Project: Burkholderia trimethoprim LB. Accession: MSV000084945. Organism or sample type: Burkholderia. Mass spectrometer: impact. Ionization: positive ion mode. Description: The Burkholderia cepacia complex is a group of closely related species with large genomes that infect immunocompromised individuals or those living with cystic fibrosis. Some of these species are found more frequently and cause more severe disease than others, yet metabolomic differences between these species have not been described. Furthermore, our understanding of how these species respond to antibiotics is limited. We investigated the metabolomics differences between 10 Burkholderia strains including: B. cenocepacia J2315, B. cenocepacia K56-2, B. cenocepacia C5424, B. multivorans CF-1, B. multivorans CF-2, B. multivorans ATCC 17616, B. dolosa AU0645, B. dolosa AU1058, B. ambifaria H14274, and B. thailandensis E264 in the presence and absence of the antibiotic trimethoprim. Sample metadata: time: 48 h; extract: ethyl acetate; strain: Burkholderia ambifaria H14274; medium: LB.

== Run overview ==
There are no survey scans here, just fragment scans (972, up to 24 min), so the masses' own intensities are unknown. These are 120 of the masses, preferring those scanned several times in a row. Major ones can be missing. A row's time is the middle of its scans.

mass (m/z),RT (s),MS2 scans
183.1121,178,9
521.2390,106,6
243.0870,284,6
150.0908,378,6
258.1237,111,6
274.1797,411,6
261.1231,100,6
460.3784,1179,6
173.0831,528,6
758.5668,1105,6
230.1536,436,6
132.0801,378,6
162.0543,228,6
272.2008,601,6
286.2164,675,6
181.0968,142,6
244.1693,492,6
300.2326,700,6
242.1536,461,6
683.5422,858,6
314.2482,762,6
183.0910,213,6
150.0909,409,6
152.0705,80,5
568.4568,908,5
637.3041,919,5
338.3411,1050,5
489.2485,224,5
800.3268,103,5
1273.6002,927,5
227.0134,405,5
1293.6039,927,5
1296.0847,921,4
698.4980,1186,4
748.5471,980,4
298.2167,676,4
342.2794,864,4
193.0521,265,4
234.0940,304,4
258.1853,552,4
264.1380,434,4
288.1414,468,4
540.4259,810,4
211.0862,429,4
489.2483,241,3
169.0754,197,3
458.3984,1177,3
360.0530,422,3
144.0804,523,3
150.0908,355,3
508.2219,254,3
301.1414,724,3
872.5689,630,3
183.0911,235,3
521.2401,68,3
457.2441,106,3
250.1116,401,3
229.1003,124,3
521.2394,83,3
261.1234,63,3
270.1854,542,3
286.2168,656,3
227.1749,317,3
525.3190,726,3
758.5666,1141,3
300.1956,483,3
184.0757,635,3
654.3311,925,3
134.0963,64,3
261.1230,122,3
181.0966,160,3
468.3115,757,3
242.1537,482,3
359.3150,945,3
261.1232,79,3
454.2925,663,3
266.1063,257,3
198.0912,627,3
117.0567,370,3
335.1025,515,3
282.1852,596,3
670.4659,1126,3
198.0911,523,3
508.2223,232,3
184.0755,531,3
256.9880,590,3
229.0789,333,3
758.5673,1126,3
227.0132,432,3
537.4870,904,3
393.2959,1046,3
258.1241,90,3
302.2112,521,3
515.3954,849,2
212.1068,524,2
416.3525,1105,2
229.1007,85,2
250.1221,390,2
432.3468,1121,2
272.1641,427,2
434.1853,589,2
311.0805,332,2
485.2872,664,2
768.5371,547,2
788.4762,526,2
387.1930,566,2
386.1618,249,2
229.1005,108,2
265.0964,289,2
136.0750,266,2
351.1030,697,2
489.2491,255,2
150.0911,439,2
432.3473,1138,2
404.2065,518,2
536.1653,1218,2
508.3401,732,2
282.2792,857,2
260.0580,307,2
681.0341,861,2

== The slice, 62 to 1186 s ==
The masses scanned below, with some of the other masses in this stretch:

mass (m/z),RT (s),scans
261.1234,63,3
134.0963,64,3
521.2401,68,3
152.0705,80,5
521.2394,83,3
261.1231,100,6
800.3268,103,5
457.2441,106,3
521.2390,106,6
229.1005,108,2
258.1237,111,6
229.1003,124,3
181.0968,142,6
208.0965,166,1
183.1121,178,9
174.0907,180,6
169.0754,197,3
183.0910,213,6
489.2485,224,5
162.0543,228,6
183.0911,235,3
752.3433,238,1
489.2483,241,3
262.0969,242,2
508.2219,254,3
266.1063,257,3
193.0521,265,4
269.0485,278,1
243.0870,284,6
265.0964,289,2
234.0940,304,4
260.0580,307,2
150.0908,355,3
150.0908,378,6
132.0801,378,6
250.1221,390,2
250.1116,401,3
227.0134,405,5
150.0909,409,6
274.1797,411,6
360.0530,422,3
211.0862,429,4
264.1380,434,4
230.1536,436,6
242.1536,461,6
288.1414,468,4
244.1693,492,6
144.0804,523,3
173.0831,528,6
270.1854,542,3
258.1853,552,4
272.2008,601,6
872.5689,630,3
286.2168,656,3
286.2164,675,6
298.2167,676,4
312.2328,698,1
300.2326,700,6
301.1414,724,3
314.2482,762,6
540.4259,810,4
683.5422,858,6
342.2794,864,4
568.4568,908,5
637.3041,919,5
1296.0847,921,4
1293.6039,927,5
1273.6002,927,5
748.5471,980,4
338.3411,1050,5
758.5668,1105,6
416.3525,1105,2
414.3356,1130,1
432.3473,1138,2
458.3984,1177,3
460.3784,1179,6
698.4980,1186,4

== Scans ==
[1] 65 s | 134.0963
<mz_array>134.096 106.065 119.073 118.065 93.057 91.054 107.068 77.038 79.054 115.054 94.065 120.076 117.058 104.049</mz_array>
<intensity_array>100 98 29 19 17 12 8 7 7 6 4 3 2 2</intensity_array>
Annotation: C9H12N+; most likely C9H11N as [M+H]+. No structure assigned.
Fragment ions:
- 134.096: precursor
- 119.073: C8H9N+•
- 118.065: C8H8N+ loss of CH4
- 106.065: C7H8N+ loss of C2H4
- 93.057: C6H7N+•
- 91.054: C7H7+ loss of C2H5N
- 79.054: C6H7+ loss of C3H5N
- 77.038: C6H5+ loss of C3H7N
Structure candidates for C9H11N [M+H]+, most likely first:
- 0.10 2-Methylindoline, CC1Cc2ccccc2N1
- 0.09 1,2,3,4-Tetrahydroquinoline, c1ccc2c(c1)CCCN2
- 0.04 3-methyl-2,3-dihydro-1H-indole, CC1CNc2ccccc21
- 0.77 none of these

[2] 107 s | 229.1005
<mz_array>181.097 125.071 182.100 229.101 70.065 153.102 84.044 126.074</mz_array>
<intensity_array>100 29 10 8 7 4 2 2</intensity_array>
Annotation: Tentatively cyclo(methionylpropyl), CSCCC1NC(=O)C2CCCN2C1=O or a related isomer (C10H16N2O2S, [M+H]+).
Fragment ions:
- 229.101: precursor
- 181.097: C9H13N2O2+ loss of CH4S
- 153.102: C8H13N2O+ loss of C2H4OS
- 125.071: C6H9N2O+ loss of C4H8OS
- 70.065: C4H8N+ loss of C6H9NO2S

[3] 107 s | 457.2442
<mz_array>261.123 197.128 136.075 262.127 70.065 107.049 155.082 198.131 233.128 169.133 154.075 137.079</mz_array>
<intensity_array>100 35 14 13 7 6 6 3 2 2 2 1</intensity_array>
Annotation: Tentatively Mabetailiamide, CC(C)C1NC(=O)C2CCCN2C(=O)C(Cc2ccc(O)cc2)NC(=O)C2CCCN2C1=O or a related isomer (C24H32N4O5, [M+H]+).
Fragment ions:
- 261.123: C14H17N2O3+ loss of C10H16N2O2
- 197.128: C10H17N2O2+
- 155.082: C7H11N2O2+
- 136.075: C8H10NO+
- 107.049: C7H7O+
- 70.065: C4H8N+

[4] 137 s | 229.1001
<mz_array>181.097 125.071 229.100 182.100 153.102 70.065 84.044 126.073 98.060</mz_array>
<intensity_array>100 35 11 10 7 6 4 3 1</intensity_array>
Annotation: Tentatively cyclo(methionylpropyl), CSCCC1NC(=O)C2CCCN2C1=O or a related isomer (C10H16N2O2S, [M+H]+).
Fragment ions:
- 229.100: precursor
- 181.097: C9H13N2O2+ loss of CH4S
- 153.102: C8H13N2O+ loss of C2H4OS
- 125.071: C6H9N2O+ loss of C4H8OS
- 84.044: C4H6NO+ loss of C6H11NOS
- 70.065: C4H8N+ loss of C6H9NO2S

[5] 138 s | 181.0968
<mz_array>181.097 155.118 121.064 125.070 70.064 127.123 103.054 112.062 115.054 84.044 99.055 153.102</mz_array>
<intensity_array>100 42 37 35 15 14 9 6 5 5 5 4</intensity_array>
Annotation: Ion formula C9H13N2O2+; adduct and structure open. May be an in-source fragment.
Fragment ions:
- 181.097: precursor
- 153.102: C8H13N2O+ loss of CO
- 125.070: C6H9N2O+ loss of C3H4O
- 121.064: C8H9O+ loss of CH4N2O
- 103.054: C8H7+ loss of CH6N2O2
- 99.055: C4H7N2O+ loss of C5H6O
- 84.044: C4H6NO+ loss of C5H7NO
- 70.064: C4H8N+ loss of C5H5NO2

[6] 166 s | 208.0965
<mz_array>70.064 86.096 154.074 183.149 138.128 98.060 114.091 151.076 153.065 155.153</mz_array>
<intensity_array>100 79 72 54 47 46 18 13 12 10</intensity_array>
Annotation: Fragments with one fitting formula: 114.091 C6H12NO+, 86.096 C5H12N+, 70.064 C4H8N+. Possible markers: 86.096 (leucine or isoleucine immonium), 70.064 (proline immonium).

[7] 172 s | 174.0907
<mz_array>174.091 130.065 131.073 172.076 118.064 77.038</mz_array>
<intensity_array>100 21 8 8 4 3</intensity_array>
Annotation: C11H12NO+; most likely C11H11NO as [M+H]+. No structure assigned.
Fragment ions:
- 174.091: precursor
- 131.073: C9H9N+•
- 130.065: C9H8N+ loss of C2H4O
- 118.064: C8H8N+ loss of C3H4O
- 77.038: C6H5+ loss of C5H7NO

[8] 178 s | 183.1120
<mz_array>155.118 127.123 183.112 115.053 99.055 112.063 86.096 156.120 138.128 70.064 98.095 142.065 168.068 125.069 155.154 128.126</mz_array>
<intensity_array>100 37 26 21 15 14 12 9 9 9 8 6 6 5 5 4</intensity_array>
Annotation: C9H15N2O2+; most likely C9H14N2O2 as [M+H]+. No structure assigned.
Fragment ions:
- 183.112: precursor
- 155.118: C8H15N2O+ loss of CO
- 127.123: C7H15N2+ loss of C2O2
- 99.055: C4H7N2O+ loss of C5H8O
- 98.095: C6H12N+ loss of C3H3NO2
- 86.096: C5H12N+ loss of C4H3NO2
- 70.064: C4H8N+ loss of C5H7NO2
Structure candidates for C9H14N2O2 [M+H]+, most likely first:
- 0.25 Cyclo(dehydroala-Leu), C=C1NC(=O)C(CC(C)C)NC1=O
- 0.04 Brevibactin B, CC=C1NC(=O)C(C(C)C)NC1=O
- 0.71 none of these

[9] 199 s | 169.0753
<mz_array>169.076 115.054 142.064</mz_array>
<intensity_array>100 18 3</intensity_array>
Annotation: [M+H]+ of C11H8N2; best candidate, uncertain: Norharman, c1ccc2c(c1)[nH]c1cnccc12. Class: Indoles and derivatives.
Fragment ions:
- 169.076: precursor
- 142.064: C10H8N+ loss of HCN
- 115.054: C9H7+ loss of C2H2N2
Structure candidates for C11H8N2 [M+H]+, most likely first:
- 0.54 Norharman, c1ccc2c(c1)[nH]c1cnccc12
- 0.04 5-Carboline, c1ccc2c(c1)[nH]c1ccncc12
- 0.42 none of these

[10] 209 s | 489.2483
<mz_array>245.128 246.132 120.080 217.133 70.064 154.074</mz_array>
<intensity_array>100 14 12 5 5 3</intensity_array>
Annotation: Ion formula C28H33N4O4+; adduct and structure open. Class: Carboxylic acids and derivatives.
Fragment ions:
- 245.128: C14H17N2O2+
- 217.133: C13H17N2O+
- 120.080: C8H10N+
- 70.064: C4H8N+

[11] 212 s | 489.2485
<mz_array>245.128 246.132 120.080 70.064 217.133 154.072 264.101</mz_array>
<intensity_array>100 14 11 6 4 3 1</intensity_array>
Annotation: Ion formula C28H33N4O4+; adduct and structure open.
Fragment ions:
- 245.128: C14H17N2O2+
- 217.133: C13H17N2O+
- 120.080: C8H10N+
- 70.064: C4H8N+

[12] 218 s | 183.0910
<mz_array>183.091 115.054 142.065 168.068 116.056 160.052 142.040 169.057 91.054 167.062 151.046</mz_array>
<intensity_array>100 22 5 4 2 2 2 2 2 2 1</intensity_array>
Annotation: Harman, Cc1nccc2c1[nH]c1ccccc12; C12H10N2, [M+H]+. No standard was run.
Fragment ions:
- 183.091: precursor
- 168.068: C11H8N2+•
- 142.065: C10H8N+ loss of C2H3N
- 115.054: C9H7+ loss of C3H4N2
- 91.054: C7H7+ loss of C5H4N2
Structure candidates for C12H10N2 [M+H]+, most likely first:
- 0.90 Harman, Cc1nccc2c1[nH]c1ccccc12
- 0.10 none of these

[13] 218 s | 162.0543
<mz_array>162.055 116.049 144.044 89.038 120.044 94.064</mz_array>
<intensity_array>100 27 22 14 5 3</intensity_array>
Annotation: C9H8NO2+; most likely C9H7NO2 as [M+H]+. No structure assigned. Class: Quinolines and derivatives.
Fragment ions:
- 162.055: precursor
- 144.044: C9H6NO+ loss of H2O
- 120.044: C7H6NO+ loss of C2H2O
- 116.049: C8H6N+ loss of CH2O2
- 89.038: C7H5+ loss of C2H3NO2

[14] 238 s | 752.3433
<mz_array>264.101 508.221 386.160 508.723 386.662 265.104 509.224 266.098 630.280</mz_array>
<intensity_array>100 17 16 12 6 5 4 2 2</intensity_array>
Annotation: Ion formula probably C35H51N7NaO8S+. This ion alone may not settle the call.

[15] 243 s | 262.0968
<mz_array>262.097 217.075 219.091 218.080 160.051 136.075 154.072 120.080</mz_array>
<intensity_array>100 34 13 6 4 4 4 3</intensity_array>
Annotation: C16H12N3O+; most likely C16H11N3O as [M+H]+. No structure assigned.
Fragment ions:
- 262.097: precursor
- 219.091: C15H11N2+ loss of HNCO
- 217.075: C15H9N2+ loss of CH3NO
- 160.051: C8H6N3O+ loss of C8H6
Structure candidates for C16H11N3O [M+H]+, most likely first:
- 0.49 10H-indolo[3,2-b]quinoline-11-carboxamide, NC(=O)c1c2ccccc2nc2c1[nH]c1ccccc12
- 0.03 5-cyanobenzo[b][1]benzazepine-11-carboxamide, N#CC1=Cc2ccccc2N(C(N)=O)c2ccccc21
- 0.48 none of these

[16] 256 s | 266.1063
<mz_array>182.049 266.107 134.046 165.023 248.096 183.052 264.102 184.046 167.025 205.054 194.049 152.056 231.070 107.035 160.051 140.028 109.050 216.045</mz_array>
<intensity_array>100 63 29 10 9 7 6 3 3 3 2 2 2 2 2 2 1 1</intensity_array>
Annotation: [M+H]+ of C11H15N5OS, probably CSc1nc(NCC=C(C)CO)c2[nH]cnc2n1. Class: Imidazopyrimidines.
Fragment ions:
- 248.096: C11H14N5S+ loss of H2O
- 182.049: C6H8N5S+ (*Nc1nc(SC)nc2nc[nH]c12)
- 165.023: C6H5N4S+ (*c1nc(SC)nc2nc[nH]c12)
- 134.046: C5H4N5+ loss of C6H12OS
Structure candidates for C11H15N5OS [M+H]+, most likely first:
- 0.73 CSc1nc(NCC=C(C)CO)c2[nH]cnc2n1
- 0.27 none of these

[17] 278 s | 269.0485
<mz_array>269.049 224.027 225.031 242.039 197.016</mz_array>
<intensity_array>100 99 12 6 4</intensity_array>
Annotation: Ion formula probably C13H9N4OS+.
Fragment ions:
- 269.049: precursor
- 242.039: C12H8N3OS+ loss of HCN
Structure candidates for C13H8N4OS [M+H]+, most likely first:
- 0.22 NC(=O)c1nc(C#Cc2cccs2)c2cc[nH]c2n1
- 0.78 none of these

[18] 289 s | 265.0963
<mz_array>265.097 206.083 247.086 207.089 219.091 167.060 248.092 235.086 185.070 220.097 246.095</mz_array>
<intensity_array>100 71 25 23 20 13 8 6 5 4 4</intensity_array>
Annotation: [M+H]+ of C16H12N2O2, probably Perlolyrine, OCc1ccc(-c2nccc3c2[nH]c2ccccc23)o1.
Fragment ions:
- 265.097: precursor
- 247.086: C16H11N2O+ loss of H2O
- 235.086: C15H11N2O+ loss of CH2O
- 219.091: C15H11N2+ loss of CH2O2
- 206.083: C14H10N2+•
- 185.070: C11H9N2O+ loss of C5H4O
- 167.060: C11H7N2+ (*c1nccc2c1[nH]c1ccccc12)
Structure candidates for C16H12N2O2 [M+H]+, most likely first:
- 0.74 Perlolyrine, OCc1ccc(-c2nccc3c2[nH]c2ccccc23)o1
- 0.26 none of these

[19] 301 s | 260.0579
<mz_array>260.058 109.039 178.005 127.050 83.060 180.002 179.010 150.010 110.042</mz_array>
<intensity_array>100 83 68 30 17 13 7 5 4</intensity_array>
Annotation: C13H11ClN3O+; most likely C13H10ClN3O as [M+H]+. No structure assigned.
Fragment ions:
- 260.058: precursor
- 178.005: C9H5ClNO+ loss of C4H6N2
- 150.010: C8H5ClN+ loss of C5H6N2O
- 109.039: C5H5N2O+ loss of C8H6ClN
- 83.060: C4H7N2+ loss of C9H4ClNO

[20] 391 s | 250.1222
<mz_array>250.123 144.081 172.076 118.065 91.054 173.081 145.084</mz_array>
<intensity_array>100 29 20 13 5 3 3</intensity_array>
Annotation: C17H16NO+; most likely C17H15NO as [M+H]+. No structure assigned.
Fragment ions:
- 250.123: precursor
- 172.076: C11H10NO+ loss of C6H6
- 144.081: C10H10N+ loss of C7H6O
- 118.065: C8H8N+ loss of C9H8O
- 91.054: C7H7+ loss of C10H9NO

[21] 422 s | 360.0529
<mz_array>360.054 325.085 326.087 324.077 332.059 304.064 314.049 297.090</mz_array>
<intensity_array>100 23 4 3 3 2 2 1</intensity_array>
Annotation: C20H11ClN3O2+; most likely C20H10ClN3O2 as [M+H]+. No structure assigned.
Fragment ions:
- 360.054: precursor
- 332.059: C19H11ClN3O+ loss of CO
- 325.085: C20H11N3O2+•
- 314.049: C19H9ClN3+ loss of CH2O2
- 304.064: C18H11ClN3+ loss of C2O2

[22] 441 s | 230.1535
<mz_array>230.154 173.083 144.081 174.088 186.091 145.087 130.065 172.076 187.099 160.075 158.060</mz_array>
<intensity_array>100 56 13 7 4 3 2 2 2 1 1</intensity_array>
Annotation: [M+H]+ of C15H19NO; best candidate, uncertain: 3-Methyl-2-pentyl-1H-quinolin-4-one, CCCCCc1[nH]c2ccccc2c(=O)c1C. Class: Quinolines and derivatives.
Fragment ions:
- 230.154: precursor
- 186.091: C12H12NO+ loss of C3H8
- 173.083: C11H11NO+•
- 144.081: C10H10N+ loss of C5H10O
- 130.065: C9H8N+ loss of C6H12O
Structure candidates for C15H19NO [M+H]+, most likely first:
- 0.62 3-Methyl-2-pentyl-1H-quinolin-4-one, CCCCCc1[nH]c2ccccc2c(=O)c1C
- 0.04 1-Methyl-2-pentyl-4(1H)-quinolinone, CCCCCc1cc(=O)c2ccccc2n1C
- 0.04 2-methyl-3-pentyl-1H-quinolin-4-one, CCCCCc1c(C)[nH]c2ccccc2c1=O
- 0.30 none of these

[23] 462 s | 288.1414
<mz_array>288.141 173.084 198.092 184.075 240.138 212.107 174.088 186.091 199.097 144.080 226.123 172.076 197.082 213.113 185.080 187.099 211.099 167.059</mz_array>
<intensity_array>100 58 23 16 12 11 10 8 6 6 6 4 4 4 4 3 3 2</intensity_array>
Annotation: Formula candidates: C17H22NOS+, score 0.80. If right, neutral C17H21NOS, [M+H]+. Under C17H22NOS+: fragment formulas: 240.138 C16H18NO+, 226.123 C15H16NO+, 212.107 C14H14NO+, 198.092 C13H12NO+, 186.091 C12H12NO+, 184.075 C12H10NO+, 172.076 C11H10NO+, 144.080 C10H10N+. Neutral losses: CH4S to 240.138.

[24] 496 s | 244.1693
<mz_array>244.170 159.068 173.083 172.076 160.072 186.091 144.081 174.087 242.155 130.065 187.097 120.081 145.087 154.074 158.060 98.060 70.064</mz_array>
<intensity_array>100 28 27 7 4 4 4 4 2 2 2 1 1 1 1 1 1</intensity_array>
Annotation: C16H22NO+; most likely C16H21NO as [M+H]+. No structure assigned.
Fragment ions:
- 244.170: precursor
- 186.091: C12H12NO+ loss of C4H10
- 173.083: C11H11NO+•
- 172.076: C11H10NO+ loss of C5H12
- 159.068: C10H9NO+•
- 144.081: C10H10N+ loss of C6H12O
- 130.065: C9H8N+ loss of C7H14O
- 120.081: C8H10N+ loss of C8H12O
Structure candidates for C16H21NO [M+H]+, most likely first:
- 0.17 2-hexyl-1-methylquinolin-4-one, CCCCCCc1cc(=O)c2ccccc2n1C
- 0.06 3-hexyl-2-methyl-1H-quinolin-4-one, CCCCCCc1c(C)[nH]c2ccccc2c1=O
- 0.06 2-hexyl-3-methyl-1H-quinolin-4-one, CCCCCCc1[nH]c2ccccc2c(=O)c1C (in silico)
- 0.71 none of these

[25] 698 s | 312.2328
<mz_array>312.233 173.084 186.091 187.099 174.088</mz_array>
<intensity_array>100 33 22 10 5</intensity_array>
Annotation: C21H30NO+; most likely C21H29NO as [M+H]+. No structure assigned.
Fragment ions:
- 312.233: precursor
- 187.099: C12H13NO+•
- 186.091: C12H12NO+ loss of C9H18
- 173.084: C11H11NO+•
Structure candidates for C21H29NO [M+H]+, most likely first:
- 0.15 CCCCCCC=CCCCc1cc(=O)c2ccccc2n1C (in silico)
- 0.10 CCCCCCCCC=CCc1[nH]c2ccccc2c(=O)c1C
- 0.75 none of these

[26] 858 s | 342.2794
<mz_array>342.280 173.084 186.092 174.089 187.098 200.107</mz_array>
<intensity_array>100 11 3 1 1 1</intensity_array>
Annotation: Putatively Dihydroevocarpine (C23H35NO, [M+H]+): CCCCCCCCCCCCCc1cc(=O)c2ccccc2n1C Chain, branch and double-bond positions are not determined.
Fragment ions:
- 342.280: precursor
- 200.107: C13H14NO+ loss of C10H22
- 187.098: C12H13NO+•
- 186.092: C12H12NO+ loss of C11H24
- 173.084: C11H11NO+•

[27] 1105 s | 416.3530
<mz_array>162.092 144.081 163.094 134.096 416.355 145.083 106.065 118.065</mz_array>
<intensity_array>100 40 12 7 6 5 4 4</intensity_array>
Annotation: Ion formula C27H46NO2+; adduct and structure open.
Fragment ions:
- 416.355: precursor
- 162.092: C10H12NO+
- 144.081: C10H10N+
- 134.096: C9H12N+
- 118.065: C8H8N+
- 106.065: C7H8N+

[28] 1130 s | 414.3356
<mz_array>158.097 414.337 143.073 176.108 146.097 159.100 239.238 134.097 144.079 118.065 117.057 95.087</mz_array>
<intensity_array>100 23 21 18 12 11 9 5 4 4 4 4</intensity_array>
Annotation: Ion formula C27H44NO2+; adduct and structure open.
Fragment ions:
- 414.337: precursor
- 239.238: C16H31O+ loss of C11H13NO
- 158.097: C11H12N+
- 146.097: C10H12N+
- 143.073: C10H9N+•
- 134.097: C9H12N+
- 118.065: C8H8N+

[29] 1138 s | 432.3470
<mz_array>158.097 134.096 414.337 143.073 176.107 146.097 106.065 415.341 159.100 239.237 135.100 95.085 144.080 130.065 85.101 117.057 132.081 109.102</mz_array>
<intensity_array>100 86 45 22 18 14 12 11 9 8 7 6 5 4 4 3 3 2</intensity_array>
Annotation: C27H46NO3+; most likely C27H45NO3 as [M+H]+. No structure assigned.
Fragment ions:
- 414.337: C27H44NO2+ loss of H2O
- 239.237: C16H31O+ loss of C11H15NO2
- 176.107: C11H14NO+
- 158.097: C11H12N+
- 146.097: C10H12N+
- 144.080: C10H10N+
- 143.073: C10H9N+•
- 134.096: C9H12N+
- 130.065: C9H8N+
- 106.065: C7H8N+
- 95.085: C7H11+

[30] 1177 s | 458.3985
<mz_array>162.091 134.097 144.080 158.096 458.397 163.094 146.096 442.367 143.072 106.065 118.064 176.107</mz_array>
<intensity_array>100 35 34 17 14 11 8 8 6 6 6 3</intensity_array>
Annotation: Best formula C30H51NO2 as [M+H]+; not identified further.
Fragment ions:
- 458.397: precursor
- 442.367: C29H48NO2+ loss of CH4
- 162.091: C10H12NO+
- 158.096: C11H12N+
- 146.096: C10H12N+
- 144.080: C10H10N+
- 134.097: C9H12N+
- 118.064: C8H8N+
- 106.065: C7H8N+

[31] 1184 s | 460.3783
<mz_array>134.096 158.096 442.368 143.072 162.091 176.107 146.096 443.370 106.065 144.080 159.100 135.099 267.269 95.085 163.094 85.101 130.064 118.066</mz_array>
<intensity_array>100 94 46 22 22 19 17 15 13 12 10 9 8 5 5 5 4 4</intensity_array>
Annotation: C29H50NO3+; most likely C29H49NO3 as [M+H]+. No structure assigned.
Fragment ions:
- 442.368: C29H48NO2+ loss of H2O
- 267.269: C18H35O+ loss of C11H15NO2
- 176.107: C11H14NO+
- 162.091: C10H12NO+
- 158.096: C11H12N+
- 146.096: C10H12N+
- 144.080: C10H10N+
- 143.072: C10H9N+•
- 134.096: C9H12N+
- 130.064: C9H8N+
- 106.065: C7H8N+
- 95.085: C7H11+
- 85.101: C6H13+
Structure candidates for C29H49NO3 [M+H]+, most likely first:
- 0.21 CCCCCCCCCCCCCCCCCC(=O)NC(CO)C(O)C=Cc1ccccc1
- 0.79 none of these

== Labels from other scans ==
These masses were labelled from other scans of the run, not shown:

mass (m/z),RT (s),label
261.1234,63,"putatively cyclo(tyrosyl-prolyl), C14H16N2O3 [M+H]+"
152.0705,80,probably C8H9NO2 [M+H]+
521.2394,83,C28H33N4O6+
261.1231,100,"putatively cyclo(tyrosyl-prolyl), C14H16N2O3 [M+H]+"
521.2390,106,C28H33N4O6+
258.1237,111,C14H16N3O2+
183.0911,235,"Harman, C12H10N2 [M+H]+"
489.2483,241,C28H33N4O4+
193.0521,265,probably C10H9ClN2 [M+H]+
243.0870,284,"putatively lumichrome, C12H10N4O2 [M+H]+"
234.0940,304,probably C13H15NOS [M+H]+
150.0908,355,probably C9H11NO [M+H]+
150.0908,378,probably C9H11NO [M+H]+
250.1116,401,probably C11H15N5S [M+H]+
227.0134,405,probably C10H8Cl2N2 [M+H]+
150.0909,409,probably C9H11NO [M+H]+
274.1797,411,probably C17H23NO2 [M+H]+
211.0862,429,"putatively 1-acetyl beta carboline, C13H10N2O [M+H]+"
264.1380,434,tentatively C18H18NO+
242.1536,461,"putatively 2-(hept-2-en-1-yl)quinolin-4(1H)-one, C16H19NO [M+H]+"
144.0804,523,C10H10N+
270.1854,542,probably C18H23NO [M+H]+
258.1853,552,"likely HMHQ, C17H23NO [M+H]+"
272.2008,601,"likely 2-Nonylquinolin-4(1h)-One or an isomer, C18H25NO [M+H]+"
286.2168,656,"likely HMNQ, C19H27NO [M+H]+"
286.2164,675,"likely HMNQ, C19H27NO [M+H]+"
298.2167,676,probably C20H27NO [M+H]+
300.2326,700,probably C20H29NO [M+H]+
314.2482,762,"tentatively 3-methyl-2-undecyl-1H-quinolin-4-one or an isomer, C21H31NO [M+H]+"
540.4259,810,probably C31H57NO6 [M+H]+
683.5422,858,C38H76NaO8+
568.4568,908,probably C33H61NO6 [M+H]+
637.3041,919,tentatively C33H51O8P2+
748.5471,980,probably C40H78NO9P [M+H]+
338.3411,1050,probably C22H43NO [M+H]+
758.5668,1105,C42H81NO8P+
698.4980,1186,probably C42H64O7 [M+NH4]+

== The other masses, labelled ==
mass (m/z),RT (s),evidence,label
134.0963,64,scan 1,probably C9H11N [M+H]+
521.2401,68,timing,probably [2M+H]+ of the molecule that gives 261.1234 (putatively cyclo(tyrosyl-prolyl))
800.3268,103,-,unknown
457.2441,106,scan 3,"tentatively Mabetailiamide or an isomer, C24H32N4O5 [M+H]+"
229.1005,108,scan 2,"tentatively cyclo(methionylpropyl) or an isomer, C10H16N2O2S [M+H]+"
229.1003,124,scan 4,"tentatively cyclo(methionylpropyl) or an isomer, C10H16N2O2S [M+H]+"
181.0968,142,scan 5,C9H13N2O2+
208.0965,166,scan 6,unknown
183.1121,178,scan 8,probably C9H14N2O2 [M+H]+
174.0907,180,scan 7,probably C11H11NO [M+H]+
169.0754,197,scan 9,"tentatively Norharman, C11H8N2 [M+H]+"
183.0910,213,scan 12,"Harman, C12H10N2 [M+H]+"
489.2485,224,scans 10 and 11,C28H33N4O4+
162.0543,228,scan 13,probably C9H7NO2 [M+H]+
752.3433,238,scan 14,tentatively C35H51N7NaO8S+
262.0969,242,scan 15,probably C16H11N3O [M+H]+
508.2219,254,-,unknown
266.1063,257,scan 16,"likely CSc1nc(NCC=C(C)CO)c2[nH]cnc2n1, C11H15N5OS [M+H]+"
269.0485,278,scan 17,tentatively C13H9N4OS+
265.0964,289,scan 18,"likely Perlolyrine, C16H12N2O2 [M+H]+"
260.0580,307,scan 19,probably C13H10ClN3O [M+H]+
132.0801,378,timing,probably [M+H-H2O]+ of the molecule that gives 150.0908 (C9H11NO)
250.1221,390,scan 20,probably C17H15NO [M+H]+
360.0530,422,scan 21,probably C20H10ClN3O2 [M+H]+
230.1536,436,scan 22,"tentatively 3-Methyl-2-pentyl-1H-quinolin-4-one, C15H19NO [M+H]+"
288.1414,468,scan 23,unknown
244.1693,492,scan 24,probably C16H21NO [M+H]+
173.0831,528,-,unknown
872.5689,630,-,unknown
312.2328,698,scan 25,probably C21H29NO [M+H]+
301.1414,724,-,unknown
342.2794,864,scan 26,"putatively Dihydroevocarpine or an isomer, C23H35NO [M+H]+"
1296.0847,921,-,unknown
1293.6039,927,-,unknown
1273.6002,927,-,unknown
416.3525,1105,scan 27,C27H46NO2+
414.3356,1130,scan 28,C27H44NO2+
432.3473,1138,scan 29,probably C27H45NO3 [M+H]+
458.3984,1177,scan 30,probably C30H51NO2 [M+H]+
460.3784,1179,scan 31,probably C29H49NO3 [M+H]+

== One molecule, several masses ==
- At 63 s, 2 masses probably come from one molecule, putatively cyclo(tyrosyl-prolyl) (C14H16N2O3): 261.1234 [M+H]+ and 521.2401 [2M+H]+.
- At 378 s, 2 masses probably come from one molecule, C9H11NO: 150.0908 [M+H]+ and 132.0801 [M+H-H2O]+.